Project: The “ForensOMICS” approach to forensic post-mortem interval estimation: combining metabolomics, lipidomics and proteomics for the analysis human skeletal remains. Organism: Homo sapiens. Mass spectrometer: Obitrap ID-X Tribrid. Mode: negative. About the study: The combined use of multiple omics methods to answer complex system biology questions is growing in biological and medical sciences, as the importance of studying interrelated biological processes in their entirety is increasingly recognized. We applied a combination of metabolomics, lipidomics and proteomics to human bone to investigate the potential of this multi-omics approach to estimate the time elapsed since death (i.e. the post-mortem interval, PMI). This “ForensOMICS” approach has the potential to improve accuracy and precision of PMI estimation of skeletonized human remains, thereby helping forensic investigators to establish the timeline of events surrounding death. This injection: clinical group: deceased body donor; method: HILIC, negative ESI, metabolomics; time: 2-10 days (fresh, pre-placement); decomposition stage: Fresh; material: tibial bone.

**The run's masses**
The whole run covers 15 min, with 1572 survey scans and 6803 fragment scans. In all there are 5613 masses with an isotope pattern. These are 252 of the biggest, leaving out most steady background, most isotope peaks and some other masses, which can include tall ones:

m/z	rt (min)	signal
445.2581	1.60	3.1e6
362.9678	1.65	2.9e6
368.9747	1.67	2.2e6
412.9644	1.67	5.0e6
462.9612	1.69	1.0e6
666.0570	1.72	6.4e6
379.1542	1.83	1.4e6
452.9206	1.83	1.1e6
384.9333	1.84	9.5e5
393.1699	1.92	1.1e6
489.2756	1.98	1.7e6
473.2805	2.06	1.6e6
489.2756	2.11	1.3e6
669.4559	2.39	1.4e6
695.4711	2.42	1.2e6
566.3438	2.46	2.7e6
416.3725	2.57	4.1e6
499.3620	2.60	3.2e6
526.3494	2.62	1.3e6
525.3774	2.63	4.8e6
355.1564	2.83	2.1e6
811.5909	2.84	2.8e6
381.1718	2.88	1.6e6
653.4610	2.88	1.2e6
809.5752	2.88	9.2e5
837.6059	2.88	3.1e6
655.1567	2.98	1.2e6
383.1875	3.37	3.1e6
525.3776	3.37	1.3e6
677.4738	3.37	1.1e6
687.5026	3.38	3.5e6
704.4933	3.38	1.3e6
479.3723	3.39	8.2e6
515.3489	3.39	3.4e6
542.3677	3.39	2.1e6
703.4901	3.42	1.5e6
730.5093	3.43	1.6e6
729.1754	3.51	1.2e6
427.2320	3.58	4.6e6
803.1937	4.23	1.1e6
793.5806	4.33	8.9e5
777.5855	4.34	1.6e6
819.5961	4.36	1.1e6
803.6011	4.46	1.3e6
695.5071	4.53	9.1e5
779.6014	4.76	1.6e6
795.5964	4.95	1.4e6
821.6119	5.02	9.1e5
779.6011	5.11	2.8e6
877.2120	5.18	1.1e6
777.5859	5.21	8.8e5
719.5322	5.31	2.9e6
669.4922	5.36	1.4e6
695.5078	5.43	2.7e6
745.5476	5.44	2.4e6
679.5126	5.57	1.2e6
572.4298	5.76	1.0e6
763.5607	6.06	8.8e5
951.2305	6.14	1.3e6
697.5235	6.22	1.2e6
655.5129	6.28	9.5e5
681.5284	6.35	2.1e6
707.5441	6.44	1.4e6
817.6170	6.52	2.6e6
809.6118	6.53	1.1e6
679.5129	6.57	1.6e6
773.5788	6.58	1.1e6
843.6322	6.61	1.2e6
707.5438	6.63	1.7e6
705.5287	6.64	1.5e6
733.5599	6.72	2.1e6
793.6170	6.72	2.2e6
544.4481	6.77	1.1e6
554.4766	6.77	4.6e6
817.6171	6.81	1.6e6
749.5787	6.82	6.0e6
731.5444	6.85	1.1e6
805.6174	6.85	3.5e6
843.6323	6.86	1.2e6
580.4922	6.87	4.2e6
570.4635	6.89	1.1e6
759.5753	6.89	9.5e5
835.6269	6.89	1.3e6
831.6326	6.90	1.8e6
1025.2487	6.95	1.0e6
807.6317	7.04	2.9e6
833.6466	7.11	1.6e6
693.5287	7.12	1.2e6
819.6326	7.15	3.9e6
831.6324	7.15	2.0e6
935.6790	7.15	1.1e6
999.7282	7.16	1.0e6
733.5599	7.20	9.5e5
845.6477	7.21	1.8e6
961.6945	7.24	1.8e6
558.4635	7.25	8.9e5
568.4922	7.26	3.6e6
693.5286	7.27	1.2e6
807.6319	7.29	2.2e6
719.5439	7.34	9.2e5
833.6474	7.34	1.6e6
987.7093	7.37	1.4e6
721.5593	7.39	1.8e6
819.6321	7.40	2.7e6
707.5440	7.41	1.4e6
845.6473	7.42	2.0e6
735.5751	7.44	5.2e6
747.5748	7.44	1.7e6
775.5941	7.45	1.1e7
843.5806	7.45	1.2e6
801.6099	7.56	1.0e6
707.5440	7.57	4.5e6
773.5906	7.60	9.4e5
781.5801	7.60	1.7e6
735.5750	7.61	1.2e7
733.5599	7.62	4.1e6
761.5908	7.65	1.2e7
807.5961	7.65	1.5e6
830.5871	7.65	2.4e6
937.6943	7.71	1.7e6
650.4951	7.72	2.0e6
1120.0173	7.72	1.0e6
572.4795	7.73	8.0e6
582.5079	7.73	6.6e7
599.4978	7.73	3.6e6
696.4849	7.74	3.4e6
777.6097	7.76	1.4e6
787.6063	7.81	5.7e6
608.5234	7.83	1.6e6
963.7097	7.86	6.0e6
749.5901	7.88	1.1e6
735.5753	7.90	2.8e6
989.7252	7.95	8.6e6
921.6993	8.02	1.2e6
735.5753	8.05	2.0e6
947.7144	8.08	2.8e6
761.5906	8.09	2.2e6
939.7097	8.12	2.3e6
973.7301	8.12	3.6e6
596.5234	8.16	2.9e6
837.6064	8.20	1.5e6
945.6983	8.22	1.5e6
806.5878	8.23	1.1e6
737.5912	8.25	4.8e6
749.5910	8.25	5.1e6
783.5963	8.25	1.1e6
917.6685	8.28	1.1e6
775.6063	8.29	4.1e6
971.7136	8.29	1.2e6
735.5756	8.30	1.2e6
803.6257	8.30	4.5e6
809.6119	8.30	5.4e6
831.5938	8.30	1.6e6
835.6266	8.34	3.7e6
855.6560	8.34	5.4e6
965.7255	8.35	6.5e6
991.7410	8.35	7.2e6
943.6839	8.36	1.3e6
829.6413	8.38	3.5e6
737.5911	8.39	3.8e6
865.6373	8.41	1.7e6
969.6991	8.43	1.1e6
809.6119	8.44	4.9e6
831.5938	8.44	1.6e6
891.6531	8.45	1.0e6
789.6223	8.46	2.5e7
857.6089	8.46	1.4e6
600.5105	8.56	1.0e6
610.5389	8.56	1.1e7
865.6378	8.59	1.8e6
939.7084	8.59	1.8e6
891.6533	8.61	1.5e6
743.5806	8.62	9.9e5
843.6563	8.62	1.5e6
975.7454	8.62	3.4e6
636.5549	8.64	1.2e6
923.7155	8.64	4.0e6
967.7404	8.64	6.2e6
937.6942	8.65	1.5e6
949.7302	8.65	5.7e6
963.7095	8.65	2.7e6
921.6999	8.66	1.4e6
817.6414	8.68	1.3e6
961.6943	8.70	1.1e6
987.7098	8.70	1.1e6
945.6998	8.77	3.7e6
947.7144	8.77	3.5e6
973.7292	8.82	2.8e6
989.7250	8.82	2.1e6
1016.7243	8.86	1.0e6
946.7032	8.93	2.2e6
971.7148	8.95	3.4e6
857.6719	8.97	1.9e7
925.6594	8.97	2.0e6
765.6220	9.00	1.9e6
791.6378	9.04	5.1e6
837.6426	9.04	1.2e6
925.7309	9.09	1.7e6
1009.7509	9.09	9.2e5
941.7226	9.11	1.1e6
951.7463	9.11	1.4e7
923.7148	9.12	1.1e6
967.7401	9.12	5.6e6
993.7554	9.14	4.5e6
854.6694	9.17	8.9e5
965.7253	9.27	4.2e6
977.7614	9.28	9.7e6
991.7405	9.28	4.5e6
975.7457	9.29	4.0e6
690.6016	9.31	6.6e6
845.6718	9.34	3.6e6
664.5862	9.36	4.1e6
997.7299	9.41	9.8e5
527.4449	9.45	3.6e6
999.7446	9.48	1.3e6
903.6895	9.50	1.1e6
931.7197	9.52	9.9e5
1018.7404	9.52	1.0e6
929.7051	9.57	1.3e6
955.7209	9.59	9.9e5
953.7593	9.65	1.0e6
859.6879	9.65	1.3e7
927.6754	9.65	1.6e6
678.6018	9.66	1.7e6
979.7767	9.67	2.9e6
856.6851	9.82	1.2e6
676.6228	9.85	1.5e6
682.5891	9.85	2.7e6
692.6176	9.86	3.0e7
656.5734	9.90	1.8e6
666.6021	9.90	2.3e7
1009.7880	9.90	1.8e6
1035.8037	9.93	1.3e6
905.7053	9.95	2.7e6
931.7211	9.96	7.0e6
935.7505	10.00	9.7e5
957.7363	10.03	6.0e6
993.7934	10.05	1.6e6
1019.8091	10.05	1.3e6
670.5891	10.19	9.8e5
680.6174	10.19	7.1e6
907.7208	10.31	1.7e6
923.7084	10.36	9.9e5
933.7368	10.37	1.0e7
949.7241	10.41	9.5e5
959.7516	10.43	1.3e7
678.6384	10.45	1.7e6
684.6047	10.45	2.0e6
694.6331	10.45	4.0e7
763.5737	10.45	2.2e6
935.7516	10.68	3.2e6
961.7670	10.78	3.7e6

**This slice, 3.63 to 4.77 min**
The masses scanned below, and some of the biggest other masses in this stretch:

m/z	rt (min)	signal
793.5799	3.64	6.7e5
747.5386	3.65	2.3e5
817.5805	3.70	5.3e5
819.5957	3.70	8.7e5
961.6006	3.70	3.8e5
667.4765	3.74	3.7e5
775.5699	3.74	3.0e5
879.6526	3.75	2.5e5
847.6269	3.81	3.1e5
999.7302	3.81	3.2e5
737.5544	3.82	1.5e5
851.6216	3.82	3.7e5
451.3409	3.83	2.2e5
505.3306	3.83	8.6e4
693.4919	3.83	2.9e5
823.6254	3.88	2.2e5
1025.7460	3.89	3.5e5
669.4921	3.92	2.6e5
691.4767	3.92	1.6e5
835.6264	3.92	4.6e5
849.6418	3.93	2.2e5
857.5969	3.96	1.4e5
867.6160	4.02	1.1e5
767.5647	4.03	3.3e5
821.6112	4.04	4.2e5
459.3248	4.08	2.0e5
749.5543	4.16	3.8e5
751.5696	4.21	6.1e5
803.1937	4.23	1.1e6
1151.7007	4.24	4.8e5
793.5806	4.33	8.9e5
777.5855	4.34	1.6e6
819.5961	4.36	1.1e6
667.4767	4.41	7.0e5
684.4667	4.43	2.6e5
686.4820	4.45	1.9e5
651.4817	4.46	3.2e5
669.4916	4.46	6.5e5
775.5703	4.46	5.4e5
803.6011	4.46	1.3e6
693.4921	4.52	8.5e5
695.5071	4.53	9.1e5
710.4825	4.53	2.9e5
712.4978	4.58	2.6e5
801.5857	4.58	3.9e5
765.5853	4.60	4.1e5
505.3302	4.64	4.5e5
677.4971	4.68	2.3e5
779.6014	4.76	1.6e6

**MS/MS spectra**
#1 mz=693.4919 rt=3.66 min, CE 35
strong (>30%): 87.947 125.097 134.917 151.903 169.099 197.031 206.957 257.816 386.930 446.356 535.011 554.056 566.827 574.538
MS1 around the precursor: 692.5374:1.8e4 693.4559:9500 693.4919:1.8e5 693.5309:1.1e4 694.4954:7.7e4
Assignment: Ion formula probably C38H68F3O7-. Another ion of the same compound would help confirm this. Some main peaks are unassigned, so the spectrum may be mixed.

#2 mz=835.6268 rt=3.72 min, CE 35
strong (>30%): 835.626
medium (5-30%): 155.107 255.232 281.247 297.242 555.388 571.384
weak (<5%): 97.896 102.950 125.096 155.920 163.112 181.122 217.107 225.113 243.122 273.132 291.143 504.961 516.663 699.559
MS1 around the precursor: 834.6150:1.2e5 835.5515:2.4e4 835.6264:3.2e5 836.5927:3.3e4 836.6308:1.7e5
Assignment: Composition C49H87O10-; not identified further. Confidence 0.95.
Fragment ions:
- 835.626 = C49H87O10- precursor
- 699.559 = C44H75O6-
- 571.384 = C31H55O9-
- 555.388 = C31H55O8-
- 297.242 = C18H33O3-
- 291.143 = C13H23O7-
- 281.247 = C18H33O2-
- 273.132 = C13H21O6-
- 255.232 = C16H31O2-
- 243.122 = C12H19O5-
- 225.113 = C12H17O4-
- 217.107 = C10H17O5-
- 181.122 = C11H17O2-
- 163.112 = C11H15O-
- 155.107 = C9H15O2-
- 125.096 = C8H13O-

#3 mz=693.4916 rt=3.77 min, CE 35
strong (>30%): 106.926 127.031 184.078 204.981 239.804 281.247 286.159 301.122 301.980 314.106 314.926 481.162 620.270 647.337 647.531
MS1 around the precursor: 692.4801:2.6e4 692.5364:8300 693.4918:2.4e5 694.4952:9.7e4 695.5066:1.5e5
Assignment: Ion formula probably C38H68F3O7-. Another ion of the same compound would help confirm this. Some main peaks are unassigned, so the spectrum may be mixed.

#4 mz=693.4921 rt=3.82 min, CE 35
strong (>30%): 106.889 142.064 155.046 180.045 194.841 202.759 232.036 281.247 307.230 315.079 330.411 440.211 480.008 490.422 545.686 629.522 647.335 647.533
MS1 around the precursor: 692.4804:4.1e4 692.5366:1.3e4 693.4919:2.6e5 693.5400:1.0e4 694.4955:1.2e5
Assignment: Ion formula probably C38H68F3O7-. Another ion of the same compound would help confirm this. Some main peaks are unassigned, so the spectrum may be mixed.

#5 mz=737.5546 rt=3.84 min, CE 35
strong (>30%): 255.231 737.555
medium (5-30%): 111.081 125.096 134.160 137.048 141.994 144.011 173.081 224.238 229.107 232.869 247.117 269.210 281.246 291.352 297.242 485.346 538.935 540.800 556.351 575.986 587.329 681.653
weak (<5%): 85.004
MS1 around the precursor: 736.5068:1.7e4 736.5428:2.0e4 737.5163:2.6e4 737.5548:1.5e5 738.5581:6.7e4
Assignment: Ion formula probably C43H77O9-.
Fragment ions:
- 737.555 = C43H77O9- precursor
- 485.346 = C27H49O7-
- 297.242 = C18H33O3-
- 281.246 = C18H33O2-
- 269.210 = C16H29O3-
- 255.231 = C16H31O2-
- 247.117 = C11H19O6-
- 229.107 = C11H17O5-
- 173.081 = C8H13O4-
- 125.096 = C8H13O-
- 111.081 = C7H11O-

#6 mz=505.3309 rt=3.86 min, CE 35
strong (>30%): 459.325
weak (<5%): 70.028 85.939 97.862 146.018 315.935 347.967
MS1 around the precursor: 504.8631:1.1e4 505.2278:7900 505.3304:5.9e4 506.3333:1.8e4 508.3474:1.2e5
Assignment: Ion formula probably C33H45O4-. This scan alone may not settle the call. Confidence 0.71.
Fragment ions:
- 459.325 = C32H43O2- loss of CH2O2

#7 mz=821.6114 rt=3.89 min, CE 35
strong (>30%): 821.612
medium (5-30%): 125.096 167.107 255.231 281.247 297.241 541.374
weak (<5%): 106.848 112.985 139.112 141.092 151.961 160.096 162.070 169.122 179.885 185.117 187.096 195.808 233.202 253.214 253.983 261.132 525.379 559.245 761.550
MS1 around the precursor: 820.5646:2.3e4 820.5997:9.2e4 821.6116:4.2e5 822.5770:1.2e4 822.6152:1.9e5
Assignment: C48H85O10-; most likely C48H86O10 as [M-H]-. No structure assigned. Confidence 0.88.
Fragment ions:
- 821.612 = C48H85O10- precursor
- 761.550 = C45H77O9- loss of C3H8O
- 541.374 = C30H53O8-
- 525.379 = C30H53O7-
- 297.241 = C18H33O3-
- 281.247 = C18H33O2-
- 261.132 = C12H21O6-
- 255.231 = C16H31O2-
- 253.214 = C16H29O2-
- 187.096 = C9H15O4-
- 185.117 = C10H17O3-
- 169.122 = C10H17O2-
- 167.107 = C10H15O2-
- 141.092 = C8H13O2-
- 139.112 = C9H15O-
- 125.096 = C8H13O-

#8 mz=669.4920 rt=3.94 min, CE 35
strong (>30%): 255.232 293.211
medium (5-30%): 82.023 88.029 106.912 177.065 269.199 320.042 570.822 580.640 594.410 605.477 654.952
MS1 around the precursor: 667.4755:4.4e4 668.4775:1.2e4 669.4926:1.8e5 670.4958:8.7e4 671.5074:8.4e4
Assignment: Ion formula probably C38H69O9-.
Fragment ions:
- 605.477 = C37H65O6- loss of CH2O2 + H2O
- 293.211 = C18H29O3-
- 255.232 = C16H31O2-

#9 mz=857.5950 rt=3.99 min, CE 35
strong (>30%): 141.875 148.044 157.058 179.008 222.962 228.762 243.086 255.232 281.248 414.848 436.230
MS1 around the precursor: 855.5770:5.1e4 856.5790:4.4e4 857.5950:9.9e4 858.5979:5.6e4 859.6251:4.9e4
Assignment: Ion formula probably C48H86ClO10-. Another ion of the same compound would help confirm this. Confidence 0.64.
Fragment ions:
- 281.248 = C18H33O2-
- 255.232 = C16H31O2-
- 243.086 = C11H15O6-
- 222.962 = C6H4ClO7-

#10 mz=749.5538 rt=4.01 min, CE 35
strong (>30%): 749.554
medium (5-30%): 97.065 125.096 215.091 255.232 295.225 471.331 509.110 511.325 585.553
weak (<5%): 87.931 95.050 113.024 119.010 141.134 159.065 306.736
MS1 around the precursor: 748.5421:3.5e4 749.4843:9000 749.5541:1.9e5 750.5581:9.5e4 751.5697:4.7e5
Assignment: Ion formula probably C44H77O9-. Another ion of the same compound would help confirm this. Confidence 0.79.
Fragment ions:
- 749.554 = C44H77O9- precursor
- 511.325 = C28H47O8-
- 471.331 = C26H47O7-
- 295.225 = C18H31O3-
- 255.232 = C16H31O2-
- 215.091 = C10H15O5-
- 159.065 = C7H11O4-
- 125.096 = C8H13O-
- 113.024 = C5H5O3-
- 97.065 = C6H9O-
- 95.050 = C6H7O-

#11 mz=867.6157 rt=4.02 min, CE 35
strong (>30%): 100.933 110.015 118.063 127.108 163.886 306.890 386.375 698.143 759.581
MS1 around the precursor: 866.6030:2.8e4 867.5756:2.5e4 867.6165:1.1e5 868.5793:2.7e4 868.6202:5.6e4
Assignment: Composition C49H87O12-; not identified further. Another ion of the same compound would help confirm this.

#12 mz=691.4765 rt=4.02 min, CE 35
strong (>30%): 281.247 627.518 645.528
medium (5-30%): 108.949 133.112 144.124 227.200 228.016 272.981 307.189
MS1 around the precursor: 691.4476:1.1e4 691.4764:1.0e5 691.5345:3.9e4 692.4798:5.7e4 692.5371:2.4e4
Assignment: Ion formula probably C38H66F3O7-. Another ion of the same compound would help confirm this. Some main peaks are unassigned, so the spectrum may be mixed.

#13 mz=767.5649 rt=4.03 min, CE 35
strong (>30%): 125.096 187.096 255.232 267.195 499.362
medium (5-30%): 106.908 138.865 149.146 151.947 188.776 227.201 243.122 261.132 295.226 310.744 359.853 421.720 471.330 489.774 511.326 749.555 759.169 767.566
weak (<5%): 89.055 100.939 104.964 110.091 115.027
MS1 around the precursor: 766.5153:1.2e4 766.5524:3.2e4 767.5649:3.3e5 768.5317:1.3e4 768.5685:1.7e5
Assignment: Composition C44H79O10-; not identified further. Confidence 0.99.
Fragment ions:
- 767.566 = C44H79O10- precursor
- 749.555 = C44H77O9- loss of H2O
- 511.326 = C28H47O8-
- 499.362 = C28H51O7-
- 471.330 = C26H47O7-
- 295.226 = C18H31O3-
- 267.195 = C16H27O3-
- 261.132 = C12H21O6-
- 255.232 = C16H31O2-
- 243.122 = C12H19O5-
- 227.201 = C14H27O2-
- 187.096 = C9H15O4-
- 125.096 = C8H13O-

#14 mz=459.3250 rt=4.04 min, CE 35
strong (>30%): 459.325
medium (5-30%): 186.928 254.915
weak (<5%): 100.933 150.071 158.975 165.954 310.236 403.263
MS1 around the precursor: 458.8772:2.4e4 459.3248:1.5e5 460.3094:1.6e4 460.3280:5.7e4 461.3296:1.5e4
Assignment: Ion formula probably C32H43O2-. Another ion of the same compound would help confirm this.

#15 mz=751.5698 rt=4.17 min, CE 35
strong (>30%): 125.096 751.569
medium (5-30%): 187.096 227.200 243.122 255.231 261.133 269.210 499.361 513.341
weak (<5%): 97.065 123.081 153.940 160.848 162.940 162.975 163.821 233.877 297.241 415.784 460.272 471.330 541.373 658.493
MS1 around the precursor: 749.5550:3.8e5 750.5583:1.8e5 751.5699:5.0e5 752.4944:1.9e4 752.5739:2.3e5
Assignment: C44H79O9-; most likely C44H80O9 as [M-H]-. No structure assigned. Confidence 0.95.
Fragment ions:
- 751.569 = C44H79O9- precursor
- 541.373 = C30H53O8-
- 513.341 = C28H49O8-
- 499.361 = C28H51O7-
- 471.330 = C26H47O7-
- 297.241 = C18H33O3-
- 269.210 = C16H29O3-
- 261.133 = C12H21O6-
- 255.231 = C16H31O2-
- 243.122 = C12H19O5-
- 227.200 = C14H27O2-
- 187.096 = C9H15O4-
- 125.096 = C8H13O-
- 123.081 = C8H11O-
- 97.065 = C6H9O-

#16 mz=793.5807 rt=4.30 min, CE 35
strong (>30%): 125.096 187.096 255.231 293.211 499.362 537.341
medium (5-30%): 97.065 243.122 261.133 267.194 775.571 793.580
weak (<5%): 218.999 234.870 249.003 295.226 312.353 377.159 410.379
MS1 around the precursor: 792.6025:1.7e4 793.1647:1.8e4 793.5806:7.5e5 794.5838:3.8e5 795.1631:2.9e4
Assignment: Composition C46H81O10-; not identified further. Confidence 0.96. Likely class: Glycerolipids.
Fragment ions:
- 793.580 = C46H81O10- precursor
- 775.571 = C46H79O9- loss of H2O
- 537.341 = C30H49O8-
- 499.362 = C28H51O7-
- 295.226 = C18H31O3-
- 293.211 = C18H29O3-
- 267.194 = C16H27O3-
- 261.133 = C12H21O6-
- 255.231 = C16H31O2-
- 243.122 = C12H19O5-
- 187.096 = C9H15O4-
- 125.096 = C8H13O-
- 97.065 = C6H9O-

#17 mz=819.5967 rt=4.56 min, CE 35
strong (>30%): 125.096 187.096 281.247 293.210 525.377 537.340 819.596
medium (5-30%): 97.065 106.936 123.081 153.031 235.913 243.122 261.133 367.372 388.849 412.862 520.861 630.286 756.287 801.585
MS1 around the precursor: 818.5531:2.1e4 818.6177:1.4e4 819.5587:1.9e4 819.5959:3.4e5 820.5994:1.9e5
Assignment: Composition C48H83O10-; not identified further. Confidence 0.99. Likely class: Glycerolipids.
Fragment ions:
- 819.596 = C48H83O10- precursor
- 801.585 = C48H81O9- loss of H2O
- 537.340 = C30H49O8-
- 525.377 = C30H53O7-
- 293.210 = C18H29O3-
- 281.247 = C18H33O2-
- 261.133 = C12H21O6-
- 243.122 = C12H19O5-
- 187.096 = C9H15O4-
- 125.096 = C8H13O-
- 123.081 = C8H11O-
- 97.065 = C6H9O-

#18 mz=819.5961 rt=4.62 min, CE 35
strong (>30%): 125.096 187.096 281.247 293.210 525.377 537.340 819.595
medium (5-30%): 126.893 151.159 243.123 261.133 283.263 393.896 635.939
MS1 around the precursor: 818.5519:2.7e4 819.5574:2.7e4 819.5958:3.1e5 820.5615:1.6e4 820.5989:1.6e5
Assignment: Composition C48H83O10-; not identified further. Confidence 0.99. Likely class: Glycerolipids.
Fragment ions:
- 819.595 = C48H83O10- precursor
- 537.340 = C30H49O8-
- 525.377 = C30H53O7-
- 293.210 = C18H29O3-
- 283.263 = C18H35O2-
- 281.247 = C18H33O2-
- 261.133 = C12H21O6-
- 243.123 = C12H19O5-
- 187.096 = C9H15O4-
- 125.096 = C8H13O-

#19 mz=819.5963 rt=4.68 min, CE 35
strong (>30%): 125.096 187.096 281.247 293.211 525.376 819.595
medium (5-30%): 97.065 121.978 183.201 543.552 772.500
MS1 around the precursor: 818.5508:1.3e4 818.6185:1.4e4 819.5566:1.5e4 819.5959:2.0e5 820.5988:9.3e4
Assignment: Composition C48H83O10-; not identified further. Confidence 0.99. Likely class: Glycerolipids.
Fragment ions:
- 819.595 = C48H83O10- precursor
- 543.552 = C38H71O-
- 525.376 = C30H53O7-
- 293.211 = C18H29O3-
- 281.247 = C18H33O2-
- 187.096 = C9H15O4-
- 125.096 = C8H13O-
- 97.065 = C6H9O-

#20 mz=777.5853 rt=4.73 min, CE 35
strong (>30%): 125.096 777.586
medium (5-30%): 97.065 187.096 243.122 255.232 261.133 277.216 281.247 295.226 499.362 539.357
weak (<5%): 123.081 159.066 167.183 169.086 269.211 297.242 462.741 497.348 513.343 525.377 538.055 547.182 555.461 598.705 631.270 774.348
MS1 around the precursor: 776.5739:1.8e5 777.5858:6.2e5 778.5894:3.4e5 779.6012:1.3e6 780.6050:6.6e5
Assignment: Ion formula probably C46H81O9-.
Fragment ions:
- 777.586 = C46H81O9- precursor
- 555.461 = C33H63O6-
- 539.357 = C30H51O8-
- 525.377 = C30H53O7-
- 513.343 = C28H49O8-
- 499.362 = C28H51O7-
- 497.348 = C28H49O7-
- 297.242 = C18H33O3-
- 295.226 = C18H31O3-
- 281.247 = C18H33O2-
- 277.216 = C18H29O2-
- 269.211 = C16H29O3-
- 261.133 = C12H21O6-
- 255.232 = C16H31O2-
- 243.122 = C12H19O5-
- 187.096 = C9H15O4-
- 169.086 = C9H13O3-
- 159.066 = C7H11O4-
- 125.096 = C8H13O-
- 123.081 = C8H11O-
- 97.065 = C6H9O-

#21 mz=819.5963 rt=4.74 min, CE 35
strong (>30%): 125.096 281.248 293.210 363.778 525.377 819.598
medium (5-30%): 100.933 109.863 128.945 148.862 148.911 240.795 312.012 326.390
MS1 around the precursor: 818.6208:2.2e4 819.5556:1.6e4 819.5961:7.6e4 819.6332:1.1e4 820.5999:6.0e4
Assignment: Composition C48H83O10-; not identified further. This scan alone may not settle the call.

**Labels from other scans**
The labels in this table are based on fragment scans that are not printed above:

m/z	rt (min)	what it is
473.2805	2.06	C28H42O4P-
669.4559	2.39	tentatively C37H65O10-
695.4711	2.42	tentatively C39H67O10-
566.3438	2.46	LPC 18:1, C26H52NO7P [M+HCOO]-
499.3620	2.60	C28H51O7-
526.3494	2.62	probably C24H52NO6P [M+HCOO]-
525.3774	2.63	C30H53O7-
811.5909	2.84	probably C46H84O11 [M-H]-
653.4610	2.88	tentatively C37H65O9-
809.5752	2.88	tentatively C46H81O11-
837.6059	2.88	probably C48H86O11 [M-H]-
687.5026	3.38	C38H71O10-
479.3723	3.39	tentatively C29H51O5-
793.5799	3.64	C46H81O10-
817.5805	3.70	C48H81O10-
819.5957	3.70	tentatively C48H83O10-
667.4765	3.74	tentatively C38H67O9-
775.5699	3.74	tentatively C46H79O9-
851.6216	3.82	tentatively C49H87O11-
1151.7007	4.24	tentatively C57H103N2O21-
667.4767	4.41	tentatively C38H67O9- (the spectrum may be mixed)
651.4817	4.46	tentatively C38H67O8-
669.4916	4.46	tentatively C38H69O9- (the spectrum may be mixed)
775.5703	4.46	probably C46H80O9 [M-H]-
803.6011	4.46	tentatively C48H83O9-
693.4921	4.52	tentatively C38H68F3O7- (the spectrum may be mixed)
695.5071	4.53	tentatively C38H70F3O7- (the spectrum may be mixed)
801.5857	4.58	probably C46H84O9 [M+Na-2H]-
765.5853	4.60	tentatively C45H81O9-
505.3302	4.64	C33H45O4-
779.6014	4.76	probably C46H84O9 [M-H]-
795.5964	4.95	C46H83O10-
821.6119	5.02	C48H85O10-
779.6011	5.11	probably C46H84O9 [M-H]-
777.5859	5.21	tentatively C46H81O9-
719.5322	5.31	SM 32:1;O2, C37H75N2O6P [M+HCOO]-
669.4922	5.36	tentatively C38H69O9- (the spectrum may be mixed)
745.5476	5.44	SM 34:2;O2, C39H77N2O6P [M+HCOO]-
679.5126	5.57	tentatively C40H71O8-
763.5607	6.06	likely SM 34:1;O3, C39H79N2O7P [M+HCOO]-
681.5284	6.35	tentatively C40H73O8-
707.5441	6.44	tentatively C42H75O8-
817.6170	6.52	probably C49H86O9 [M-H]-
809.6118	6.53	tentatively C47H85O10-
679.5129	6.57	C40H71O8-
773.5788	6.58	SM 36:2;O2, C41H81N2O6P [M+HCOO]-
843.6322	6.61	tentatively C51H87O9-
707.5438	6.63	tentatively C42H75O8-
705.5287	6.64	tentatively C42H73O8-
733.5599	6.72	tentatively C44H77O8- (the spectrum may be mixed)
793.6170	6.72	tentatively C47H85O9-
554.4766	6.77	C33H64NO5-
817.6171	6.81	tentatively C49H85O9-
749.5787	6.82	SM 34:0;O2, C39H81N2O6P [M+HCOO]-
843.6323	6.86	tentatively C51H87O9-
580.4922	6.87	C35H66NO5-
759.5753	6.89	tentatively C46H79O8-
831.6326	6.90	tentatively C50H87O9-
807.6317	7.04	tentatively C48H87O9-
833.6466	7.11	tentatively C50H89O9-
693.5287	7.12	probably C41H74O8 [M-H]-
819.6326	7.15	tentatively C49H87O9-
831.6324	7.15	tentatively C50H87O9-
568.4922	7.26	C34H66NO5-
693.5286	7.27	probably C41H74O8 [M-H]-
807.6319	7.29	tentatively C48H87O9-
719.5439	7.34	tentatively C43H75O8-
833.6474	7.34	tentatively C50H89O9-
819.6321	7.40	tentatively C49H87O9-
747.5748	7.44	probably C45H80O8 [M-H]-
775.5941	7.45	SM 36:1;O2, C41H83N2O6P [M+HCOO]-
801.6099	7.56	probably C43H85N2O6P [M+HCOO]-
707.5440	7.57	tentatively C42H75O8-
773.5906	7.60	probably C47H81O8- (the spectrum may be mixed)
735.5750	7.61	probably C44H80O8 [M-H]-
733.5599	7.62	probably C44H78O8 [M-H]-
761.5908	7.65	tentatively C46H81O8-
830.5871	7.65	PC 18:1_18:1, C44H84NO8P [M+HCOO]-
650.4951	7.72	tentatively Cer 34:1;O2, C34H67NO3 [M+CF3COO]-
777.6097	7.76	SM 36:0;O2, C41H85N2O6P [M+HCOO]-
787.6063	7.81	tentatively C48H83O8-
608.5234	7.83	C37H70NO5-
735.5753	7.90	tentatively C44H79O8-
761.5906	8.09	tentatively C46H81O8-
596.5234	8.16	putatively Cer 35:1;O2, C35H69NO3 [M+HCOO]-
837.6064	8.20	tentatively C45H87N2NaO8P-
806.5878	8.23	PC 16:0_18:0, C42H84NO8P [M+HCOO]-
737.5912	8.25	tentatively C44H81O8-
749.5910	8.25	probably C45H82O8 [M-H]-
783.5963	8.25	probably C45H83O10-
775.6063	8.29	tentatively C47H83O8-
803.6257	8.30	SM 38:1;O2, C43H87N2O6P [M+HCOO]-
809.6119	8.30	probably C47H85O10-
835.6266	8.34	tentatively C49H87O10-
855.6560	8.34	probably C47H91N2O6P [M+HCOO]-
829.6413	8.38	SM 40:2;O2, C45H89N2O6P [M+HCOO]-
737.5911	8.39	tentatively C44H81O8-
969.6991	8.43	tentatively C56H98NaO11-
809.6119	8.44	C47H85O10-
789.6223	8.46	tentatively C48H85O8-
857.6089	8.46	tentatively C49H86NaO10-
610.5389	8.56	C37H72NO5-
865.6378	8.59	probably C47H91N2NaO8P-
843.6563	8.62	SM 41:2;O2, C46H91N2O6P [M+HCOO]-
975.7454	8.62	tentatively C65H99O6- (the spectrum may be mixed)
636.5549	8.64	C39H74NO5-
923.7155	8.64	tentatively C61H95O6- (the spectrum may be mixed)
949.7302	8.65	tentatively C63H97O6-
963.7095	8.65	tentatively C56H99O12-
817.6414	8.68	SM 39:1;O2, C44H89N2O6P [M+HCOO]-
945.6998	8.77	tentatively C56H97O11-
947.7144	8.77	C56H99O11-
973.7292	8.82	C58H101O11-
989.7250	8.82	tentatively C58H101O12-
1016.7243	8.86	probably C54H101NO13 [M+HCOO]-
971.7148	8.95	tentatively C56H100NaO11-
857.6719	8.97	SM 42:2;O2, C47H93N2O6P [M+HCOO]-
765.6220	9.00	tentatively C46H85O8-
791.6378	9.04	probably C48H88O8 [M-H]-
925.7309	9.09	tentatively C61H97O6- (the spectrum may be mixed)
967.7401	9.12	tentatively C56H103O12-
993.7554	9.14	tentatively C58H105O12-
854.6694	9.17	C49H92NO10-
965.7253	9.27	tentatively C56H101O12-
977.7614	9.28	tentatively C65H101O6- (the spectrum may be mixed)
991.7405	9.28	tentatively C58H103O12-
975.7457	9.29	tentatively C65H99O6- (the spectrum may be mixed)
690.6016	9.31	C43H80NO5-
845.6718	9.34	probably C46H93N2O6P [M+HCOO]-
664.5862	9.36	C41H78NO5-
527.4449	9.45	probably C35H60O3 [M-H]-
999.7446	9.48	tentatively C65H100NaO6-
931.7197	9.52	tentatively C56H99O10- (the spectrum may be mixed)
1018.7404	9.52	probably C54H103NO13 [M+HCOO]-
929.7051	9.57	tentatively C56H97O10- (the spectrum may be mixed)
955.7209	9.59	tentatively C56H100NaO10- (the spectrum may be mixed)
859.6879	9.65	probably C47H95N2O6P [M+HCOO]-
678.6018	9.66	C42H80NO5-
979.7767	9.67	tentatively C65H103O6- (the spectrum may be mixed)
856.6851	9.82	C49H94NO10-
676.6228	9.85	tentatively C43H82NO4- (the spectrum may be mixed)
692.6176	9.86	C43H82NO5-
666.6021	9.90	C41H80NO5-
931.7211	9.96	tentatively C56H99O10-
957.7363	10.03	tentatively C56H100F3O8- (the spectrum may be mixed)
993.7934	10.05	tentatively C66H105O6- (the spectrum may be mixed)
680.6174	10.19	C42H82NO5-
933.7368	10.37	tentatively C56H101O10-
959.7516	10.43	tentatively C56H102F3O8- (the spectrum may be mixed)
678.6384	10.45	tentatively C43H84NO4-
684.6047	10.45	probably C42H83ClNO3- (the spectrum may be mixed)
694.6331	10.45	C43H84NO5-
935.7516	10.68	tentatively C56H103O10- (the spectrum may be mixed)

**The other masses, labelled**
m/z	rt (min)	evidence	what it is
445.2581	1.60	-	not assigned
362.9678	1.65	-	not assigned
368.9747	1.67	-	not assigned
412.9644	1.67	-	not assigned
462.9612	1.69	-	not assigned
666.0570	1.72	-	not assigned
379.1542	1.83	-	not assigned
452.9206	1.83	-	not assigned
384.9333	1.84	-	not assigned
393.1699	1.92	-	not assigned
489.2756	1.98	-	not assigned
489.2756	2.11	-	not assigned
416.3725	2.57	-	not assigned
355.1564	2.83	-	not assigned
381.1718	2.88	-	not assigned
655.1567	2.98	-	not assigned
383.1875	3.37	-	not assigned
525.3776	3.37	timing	probably [M+HCOO]- of the molecule that gives 479.3723 (tentatively C29H52O5)
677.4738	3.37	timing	probably [M+Cl]- of the molecule that gives 687.5026 (C37H70O8)
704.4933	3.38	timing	probably [M+NO3]- of the molecule that gives 687.5026 (C37H70O8)
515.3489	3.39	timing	probably [M+Cl]- of the molecule that gives 479.3723 (tentatively C29H52O5)
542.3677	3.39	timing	probably [M+NO3]- of the molecule that gives 479.3723 (tentatively C29H52O5)
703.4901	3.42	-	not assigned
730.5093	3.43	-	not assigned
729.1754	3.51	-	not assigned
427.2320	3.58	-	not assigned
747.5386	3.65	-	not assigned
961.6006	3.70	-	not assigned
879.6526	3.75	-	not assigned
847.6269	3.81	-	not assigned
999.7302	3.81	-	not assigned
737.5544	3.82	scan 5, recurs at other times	tentatively C43H77O9- (perhaps background, or a peak's tail)
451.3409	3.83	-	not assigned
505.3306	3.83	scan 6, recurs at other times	tentatively C33H45O4- (perhaps background, or a peak's tail)
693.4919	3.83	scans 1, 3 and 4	tentatively C38H68F3O7- (the spectrum may be mixed)
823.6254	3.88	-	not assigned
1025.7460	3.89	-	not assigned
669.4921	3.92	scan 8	tentatively C38H69O9-
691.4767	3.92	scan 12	tentatively C38H66F3O7- (the spectrum may be mixed)
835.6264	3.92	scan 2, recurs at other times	C49H87O10- (perhaps background, or a peak's tail)
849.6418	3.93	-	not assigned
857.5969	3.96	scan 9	tentatively C48H86ClO10-
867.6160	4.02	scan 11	probably C49H87O12-
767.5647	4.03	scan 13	C44H79O10-
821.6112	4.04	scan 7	probably C48H86O10 [M-H]-
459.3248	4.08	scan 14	tentatively C32H43O2-
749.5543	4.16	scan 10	tentatively C44H77O9-
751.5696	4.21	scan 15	probably C44H80O9 [M-H]-
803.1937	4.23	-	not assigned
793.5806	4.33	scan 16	C46H81O10-
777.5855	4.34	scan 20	tentatively C46H81O9-
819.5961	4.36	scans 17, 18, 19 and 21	C48H83O10-
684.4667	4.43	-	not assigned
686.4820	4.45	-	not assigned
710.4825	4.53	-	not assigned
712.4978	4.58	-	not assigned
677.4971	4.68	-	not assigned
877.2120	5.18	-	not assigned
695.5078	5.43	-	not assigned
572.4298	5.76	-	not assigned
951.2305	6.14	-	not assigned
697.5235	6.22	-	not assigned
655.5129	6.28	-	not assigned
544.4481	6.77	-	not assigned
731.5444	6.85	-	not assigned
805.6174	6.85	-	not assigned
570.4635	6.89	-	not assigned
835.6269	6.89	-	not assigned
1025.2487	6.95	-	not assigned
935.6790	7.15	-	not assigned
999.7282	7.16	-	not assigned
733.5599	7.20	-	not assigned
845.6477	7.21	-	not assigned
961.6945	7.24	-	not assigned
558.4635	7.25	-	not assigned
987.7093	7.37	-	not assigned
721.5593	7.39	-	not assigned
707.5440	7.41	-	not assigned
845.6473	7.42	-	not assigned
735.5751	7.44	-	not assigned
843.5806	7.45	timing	probably [M+HCOO+HCOONa]- of the molecule that gives 775.5941 (SM 36:1;O2)
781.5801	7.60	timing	probably [M+HCOO]- of the molecule that gives 735.5750 (C44H80O8)
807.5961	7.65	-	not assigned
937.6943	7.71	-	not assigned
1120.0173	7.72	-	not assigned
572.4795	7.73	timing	probably [M+Cl]- of the molecule that gives 650.4951 (tentatively Cer 34:1;O2)
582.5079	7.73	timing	probably [M+HCOO]- of the molecule that gives 650.4951 (tentatively Cer 34:1;O2)
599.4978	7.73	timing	probably [M+NO3]- of the molecule that gives 650.4951 (tentatively Cer 34:1;O2)
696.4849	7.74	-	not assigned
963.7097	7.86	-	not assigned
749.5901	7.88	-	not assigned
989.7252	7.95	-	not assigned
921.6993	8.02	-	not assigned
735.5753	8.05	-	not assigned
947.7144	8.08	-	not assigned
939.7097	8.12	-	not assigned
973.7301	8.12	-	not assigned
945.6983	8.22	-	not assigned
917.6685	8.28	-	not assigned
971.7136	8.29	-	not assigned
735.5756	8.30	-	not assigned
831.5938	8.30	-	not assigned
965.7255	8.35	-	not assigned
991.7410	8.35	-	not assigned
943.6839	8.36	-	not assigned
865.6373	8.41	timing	probably [M-H+CH3COONa]- of the molecule that gives 829.6413 (SM 40:2;O2)
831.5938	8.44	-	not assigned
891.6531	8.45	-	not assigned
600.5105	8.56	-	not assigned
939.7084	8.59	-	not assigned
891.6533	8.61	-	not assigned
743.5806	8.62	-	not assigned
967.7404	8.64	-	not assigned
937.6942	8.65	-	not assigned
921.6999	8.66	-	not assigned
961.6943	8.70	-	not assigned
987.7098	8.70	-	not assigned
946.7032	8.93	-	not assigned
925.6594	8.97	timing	probably [M+HCOO+HCOONa]- of the molecule that gives 857.6719 (SM 42:2;O2)
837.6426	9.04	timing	probably [M+HCOO]- of the molecule that gives 791.6378 (C48H88O8)
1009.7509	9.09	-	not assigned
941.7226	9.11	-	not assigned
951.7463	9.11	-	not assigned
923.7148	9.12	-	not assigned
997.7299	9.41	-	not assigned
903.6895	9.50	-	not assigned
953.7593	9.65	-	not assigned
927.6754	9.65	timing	probably [M+HCOO+HCOONa]- of the molecule that gives 859.6879 (C47H95N2O6P)
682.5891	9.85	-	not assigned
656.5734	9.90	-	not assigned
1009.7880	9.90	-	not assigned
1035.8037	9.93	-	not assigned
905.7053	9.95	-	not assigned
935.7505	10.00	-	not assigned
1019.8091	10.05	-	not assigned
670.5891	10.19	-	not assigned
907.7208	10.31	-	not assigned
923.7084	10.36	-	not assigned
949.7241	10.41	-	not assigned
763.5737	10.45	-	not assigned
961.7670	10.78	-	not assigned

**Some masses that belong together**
- At 3.38 min, 3 masses probably come from one molecule, C37H70O8: 687.5026 [M+HCOO]-, 677.4738 [M+Cl]- and 704.4933 [M+NO3]-.
- At 3.39 min, 4 masses probably come from one molecule, C29H52O5: 479.3723 [M-H]-, 525.3776 [M+HCOO]-, 515.3489 [M+Cl]- and 542.3677 [M+NO3]-.
- At 7.45 min, 2 masses probably come from one molecule, SM 36:1;O2 (C41H83N2O6P): 775.5941 [M+HCOO]- and 843.5806 [M+HCOO+HCOONa]-.
- At 7.61 min, 2 masses probably come from one molecule, C44H80O8: 735.5750 [M-H]- and 781.5801 [M+HCOO]-.
- At 7.72 min, 4 masses probably come from one molecule, tentatively Cer 34:1;O2 (C34H67NO3): 650.4951 [M+CF3COO]-, 582.5079 [M+HCOO]-, 572.4795 [M+Cl]- and 599.4978 [M+NO3]-.
- At 8.38 min, 2 masses probably come from one molecule, SM 40:2;O2 (C45H89N2O6P): 829.6413 [M+HCOO]- and 865.6373 [M-H+CH3COONa]-.
- At 8.97 min, 2 masses probably come from one molecule, SM 42:2;O2 (C47H93N2O6P): 857.6719 [M+HCOO]- and 925.6594 [M+HCOO+HCOONa]-.
- At 9.04 min, 2 masses probably come from one molecule, C48H88O8: 791.6378 [M-H]- and 837.6426 [M+HCOO]-.
- At 9.65 min, 2 masses probably come from one molecule, C47H95N2O6P: 859.6879 [M+HCOO]- and 927.6754 [M+HCOO+HCOONa]-.